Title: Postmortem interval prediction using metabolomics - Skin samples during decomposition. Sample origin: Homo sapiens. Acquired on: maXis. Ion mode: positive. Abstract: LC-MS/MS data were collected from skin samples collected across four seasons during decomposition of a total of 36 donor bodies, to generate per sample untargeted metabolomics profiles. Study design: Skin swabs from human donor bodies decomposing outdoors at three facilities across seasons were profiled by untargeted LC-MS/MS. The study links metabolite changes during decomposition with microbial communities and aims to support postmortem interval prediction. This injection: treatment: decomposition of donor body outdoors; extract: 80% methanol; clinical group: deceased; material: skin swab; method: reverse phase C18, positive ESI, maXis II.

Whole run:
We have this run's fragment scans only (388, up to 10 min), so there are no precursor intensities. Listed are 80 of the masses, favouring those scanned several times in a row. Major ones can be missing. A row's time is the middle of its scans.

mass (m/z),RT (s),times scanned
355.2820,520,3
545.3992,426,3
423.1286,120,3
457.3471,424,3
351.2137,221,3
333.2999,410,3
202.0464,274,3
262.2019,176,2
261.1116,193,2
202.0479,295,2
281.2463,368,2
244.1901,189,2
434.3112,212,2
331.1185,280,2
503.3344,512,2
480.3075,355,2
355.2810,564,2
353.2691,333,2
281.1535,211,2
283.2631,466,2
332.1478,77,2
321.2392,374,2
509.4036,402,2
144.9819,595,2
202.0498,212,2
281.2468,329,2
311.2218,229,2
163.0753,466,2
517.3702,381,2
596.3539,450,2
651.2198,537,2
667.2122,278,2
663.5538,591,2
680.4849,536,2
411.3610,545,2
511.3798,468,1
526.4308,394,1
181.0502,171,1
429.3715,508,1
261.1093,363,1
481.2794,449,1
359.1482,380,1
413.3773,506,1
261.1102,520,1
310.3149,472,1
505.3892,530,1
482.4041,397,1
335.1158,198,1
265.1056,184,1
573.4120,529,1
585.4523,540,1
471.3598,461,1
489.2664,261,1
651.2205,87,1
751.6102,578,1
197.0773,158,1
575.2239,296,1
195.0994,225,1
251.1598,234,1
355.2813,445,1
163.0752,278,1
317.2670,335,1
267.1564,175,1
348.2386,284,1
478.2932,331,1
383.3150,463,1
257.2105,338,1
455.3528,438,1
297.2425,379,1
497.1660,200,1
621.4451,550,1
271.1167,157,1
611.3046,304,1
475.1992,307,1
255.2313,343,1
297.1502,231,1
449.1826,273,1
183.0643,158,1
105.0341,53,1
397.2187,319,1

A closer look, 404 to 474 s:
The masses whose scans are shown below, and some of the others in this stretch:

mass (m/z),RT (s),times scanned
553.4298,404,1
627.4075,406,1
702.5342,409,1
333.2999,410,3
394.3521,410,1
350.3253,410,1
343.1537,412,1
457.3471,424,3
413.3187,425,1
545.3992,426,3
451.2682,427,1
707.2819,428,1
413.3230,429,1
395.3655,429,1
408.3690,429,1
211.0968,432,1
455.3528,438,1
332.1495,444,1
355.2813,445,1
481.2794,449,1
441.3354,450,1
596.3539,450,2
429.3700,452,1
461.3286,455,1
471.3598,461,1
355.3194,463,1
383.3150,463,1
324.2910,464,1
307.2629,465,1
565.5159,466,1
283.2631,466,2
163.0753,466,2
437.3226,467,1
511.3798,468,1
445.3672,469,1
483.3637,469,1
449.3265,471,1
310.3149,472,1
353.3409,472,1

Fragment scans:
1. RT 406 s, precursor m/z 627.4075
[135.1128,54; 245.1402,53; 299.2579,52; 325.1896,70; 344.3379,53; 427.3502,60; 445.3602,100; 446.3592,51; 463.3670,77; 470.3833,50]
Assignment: Ion formula C32H60NaO10+; adduct and structure open. Another ion of the same compound would help confirm this.

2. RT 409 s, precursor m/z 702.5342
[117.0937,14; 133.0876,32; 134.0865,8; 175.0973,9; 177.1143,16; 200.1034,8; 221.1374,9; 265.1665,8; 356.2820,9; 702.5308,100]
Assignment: Ion formula probably C35H76NO12+. A better scan would help confirm this.
Peak formulas, by exact mass: 133.0876 C6H13O3+; 175.0973 C8H15O4+; 221.1374 C10H21O5+; 265.1665 C12H25O6+; 356.2820 C20H38NO4+; 702.5308 C35H76NO12+ precursor

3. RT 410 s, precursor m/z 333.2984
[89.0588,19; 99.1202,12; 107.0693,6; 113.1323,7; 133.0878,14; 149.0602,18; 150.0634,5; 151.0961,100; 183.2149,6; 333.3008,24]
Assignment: Tentatively 2-[2-(2-tridecoxyethoxy)ethoxy]ethanol, CCCCCCCCCCCCCOCCOCCOCCO or a related isomer (C19H40O4, [M+H]+). Likely class: Organooxygen compounds.
Chance of each structure for C19H40O4 [M+H]+: 2-[2-(2-tridecoxyethoxy)ethoxy]ethanol, CCCCCCCCCCCCCOCCOCCOCCO, p=41%; none of these, p=59%
Peak formulas, by exact mass: 107.0693 C4H11O3+; 113.1323 C8H17+; 151.0961 C6H15O4+ loss of C13H26; 333.3008 C19H41O4+ precursor

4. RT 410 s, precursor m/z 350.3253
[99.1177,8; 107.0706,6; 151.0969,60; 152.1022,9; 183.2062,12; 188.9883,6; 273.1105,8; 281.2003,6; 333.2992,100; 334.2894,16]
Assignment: Elutes with scan 3, and the two masses fit one molecule, C19H40O4, as [M+H]+ there and [M+NH4]+ here. The ion is then C19H44NO4+.
Chance of each structure for C19H40O4 [M+NH4]+: 2-[2-(2-tridecoxyethoxy)ethoxy]ethanol, CCCCCCCCCCCCCOCCOCCOCCO, p=32%; none of these, p=68%
Peak formulas, by exact mass: 99.1177 C7H15+; 107.0706 C4H11O3+; 151.0969 C6H15O4+ loss of C13H29N; 333.2992 C19H41O4+ loss of NH3

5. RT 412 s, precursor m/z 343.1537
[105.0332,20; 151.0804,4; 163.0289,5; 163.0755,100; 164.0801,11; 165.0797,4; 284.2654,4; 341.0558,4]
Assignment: [M+H]+ of C20H22O5; probably Di(propylene glycol) dibenzoate, CC(COCC(C)OC(=O)c1ccccc1)OC(=O)c1ccccc1 or a near isomer. Likely class: Benzene and substituted derivatives. A better scan would help confirm this.
Chance of each structure for C20H22O5 [M+H]+: Di(propylene glycol) dibenzoate, CC(COCC(C)OC(=O)c1ccccc1)OC(=O)c1ccccc1, p=39%; 2-(2-benzoyloxypropoxy)propyl benzoate, CC(COC(=O)c1ccccc1)OCC(C)OC(=O)c1ccccc1, p=9%; 3-(3-benzoyloxypropoxy)propyl benzoate, O=C(OCCCOCCCOC(=O)c1ccccc1)c1ccccc1, p=8%; 2-(1-benzoyloxypropan-2-yloxy)propyl benzoate, CC(COC(=O)c1ccccc1)OC(C)COC(=O)c1ccccc1, p=7%; none of these, p=37%
Peak formulas, by exact mass: 105.0332 C7H5O+; 163.0755 C10H11O2+ loss of C10H12O3

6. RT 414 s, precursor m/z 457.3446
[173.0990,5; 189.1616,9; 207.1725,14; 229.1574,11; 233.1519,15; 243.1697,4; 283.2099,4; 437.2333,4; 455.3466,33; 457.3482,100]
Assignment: No confident formula. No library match.

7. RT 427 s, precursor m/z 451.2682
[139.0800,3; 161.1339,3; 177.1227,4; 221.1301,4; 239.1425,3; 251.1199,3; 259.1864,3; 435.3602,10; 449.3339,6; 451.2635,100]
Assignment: Ion formula probably C23H40NaO7+. Another ion of the same compound would help confirm this.

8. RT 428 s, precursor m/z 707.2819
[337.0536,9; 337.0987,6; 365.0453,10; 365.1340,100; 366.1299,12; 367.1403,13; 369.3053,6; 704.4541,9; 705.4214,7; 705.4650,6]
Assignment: Tentatively Di(propylene glycol) dibenzoate, CC(COCC(C)OC(=O)c1ccccc1)OC(=O)c1ccccc1 or a related isomer (C20H22O5, [2M+Na]+). Another ion of the same compound would help confirm this.

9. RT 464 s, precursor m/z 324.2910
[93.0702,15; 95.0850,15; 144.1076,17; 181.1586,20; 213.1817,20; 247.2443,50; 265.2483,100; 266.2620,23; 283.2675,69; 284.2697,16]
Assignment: Ion formula probably C20H38NO2+. A better scan would help confirm this. Some main peaks are unassigned, so the spectrum may be mixed.

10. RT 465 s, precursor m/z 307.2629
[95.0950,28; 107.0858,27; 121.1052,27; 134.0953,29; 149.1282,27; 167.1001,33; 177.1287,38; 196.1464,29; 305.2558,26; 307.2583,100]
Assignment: No confident formula. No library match.

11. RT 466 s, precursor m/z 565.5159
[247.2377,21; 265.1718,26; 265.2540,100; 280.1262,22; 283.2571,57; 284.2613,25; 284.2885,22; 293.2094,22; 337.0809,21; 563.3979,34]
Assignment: Ion formula probably C36H69O4+.

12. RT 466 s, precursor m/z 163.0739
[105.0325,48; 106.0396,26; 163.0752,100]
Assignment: Ion formula C10H11O2+; adduct and structure open. A better scan would help confirm this.
Chance of each structure for C10H10O2 [M+H]+: Benzoylacetone, CC(=O)CC(=O)c1ccccc1, p=45%; Allyl benzoate, C=CCOC(=O)c1ccccc1, p=12%; none of these, p=43%
Peak formulas, by exact mass: 105.0325 C7H5O+ loss of C3H6O; 163.0752 C10H11O2+ precursor

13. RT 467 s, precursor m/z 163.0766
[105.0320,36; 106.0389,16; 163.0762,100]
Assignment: Tentatively Benzoylacetone, CC(=O)CC(=O)c1ccccc1 (C10H10O2, [M+H]+).
Chance of each structure for C10H10O2 [M+H]+: Benzoylacetone, CC(=O)CC(=O)c1ccccc1, p=50%; Allyl benzoate, C=CCOC(=O)c1ccccc1, p=14%; none of these, p=36%
Peak formulas, by exact mass: 105.0320 C7H5O+ loss of C3H6O; 163.0762 C10H11O2+ precursor

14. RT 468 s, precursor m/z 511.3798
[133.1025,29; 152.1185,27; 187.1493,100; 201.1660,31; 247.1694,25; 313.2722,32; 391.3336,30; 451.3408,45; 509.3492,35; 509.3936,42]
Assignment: No confident formula. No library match.

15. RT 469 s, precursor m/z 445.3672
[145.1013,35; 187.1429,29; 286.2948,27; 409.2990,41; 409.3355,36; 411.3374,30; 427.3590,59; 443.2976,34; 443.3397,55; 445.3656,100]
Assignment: Ion formula probably C29H49O3+. Some main peaks are unassigned, so the spectrum may be mixed.

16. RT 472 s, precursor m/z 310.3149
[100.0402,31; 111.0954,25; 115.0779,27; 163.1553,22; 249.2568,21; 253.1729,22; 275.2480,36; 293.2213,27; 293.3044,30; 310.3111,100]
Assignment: Small ions: 100.0402 C4H6NO2+. No confident formula. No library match.

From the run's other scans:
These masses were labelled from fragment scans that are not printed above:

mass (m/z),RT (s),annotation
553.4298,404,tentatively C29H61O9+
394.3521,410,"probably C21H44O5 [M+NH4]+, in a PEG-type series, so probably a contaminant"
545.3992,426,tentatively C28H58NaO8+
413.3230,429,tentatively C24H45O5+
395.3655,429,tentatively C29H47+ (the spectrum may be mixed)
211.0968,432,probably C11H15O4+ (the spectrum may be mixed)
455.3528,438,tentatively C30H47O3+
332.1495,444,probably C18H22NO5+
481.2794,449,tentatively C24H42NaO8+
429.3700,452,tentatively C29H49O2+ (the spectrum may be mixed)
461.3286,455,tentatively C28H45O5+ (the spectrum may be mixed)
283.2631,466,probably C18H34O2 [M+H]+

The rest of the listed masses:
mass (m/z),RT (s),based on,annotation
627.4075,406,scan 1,probably C32H60NaO10+
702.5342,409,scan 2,tentatively C35H76NO12+
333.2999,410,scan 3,"tentatively 2-[2-(2-tridecoxyethoxy)ethoxy]ethanol or an isomer, C19H40O4 [M+H]+, usually a lab contaminant"
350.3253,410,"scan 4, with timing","probably [M+NH4]+ of the molecule that gives 333.2999 (tentatively 2-[2-(2-tridecoxyethoxy)ethoxy]ethanol or an isomer), usually a lab contaminant"
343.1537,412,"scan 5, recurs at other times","likely Di(propylene glycol) dibenzoate or an isomer, C20H22O5 [M+H]+, usually a lab contaminant (perhaps background, or a peak's tail)"
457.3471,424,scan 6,unknown
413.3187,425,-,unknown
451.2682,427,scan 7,tentatively C23H40NaO7+
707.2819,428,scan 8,"tentatively Di(propylene glycol) dibenzoate or an isomer, C20H22O5 [2M+Na]+, usually a lab contaminant"
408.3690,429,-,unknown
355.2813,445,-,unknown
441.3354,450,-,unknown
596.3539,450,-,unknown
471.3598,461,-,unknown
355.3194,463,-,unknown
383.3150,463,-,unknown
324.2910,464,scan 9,tentatively C20H38NO2+ (the spectrum may be mixed)
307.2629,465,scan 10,unknown
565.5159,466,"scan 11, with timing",probably [2M+H]+ of the molecule that gives 283.2631 (C18H34O2)
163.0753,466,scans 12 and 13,"tentatively Benzoylacetone, C10H10O2 [M+H]+"
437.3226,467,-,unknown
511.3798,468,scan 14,unknown
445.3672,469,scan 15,tentatively C29H49O3+ (the spectrum may be mixed)
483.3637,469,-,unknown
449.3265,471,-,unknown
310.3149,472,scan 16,unknown
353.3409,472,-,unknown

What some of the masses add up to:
- At 410 s, 2 masses probably come from one molecule, tentatively 2-[2-(2-tridecoxyethoxy)ethoxy]ethanol or an isomer (C19H40O4), usually a lab contaminant: 333.2999 [M+H]+ and 350.3253 [M+NH4]+.
- At 466 s, 2 masses probably come from one molecule, C18H34O2: 283.2631 [M+H]+ and 565.5159 [2M+H]+.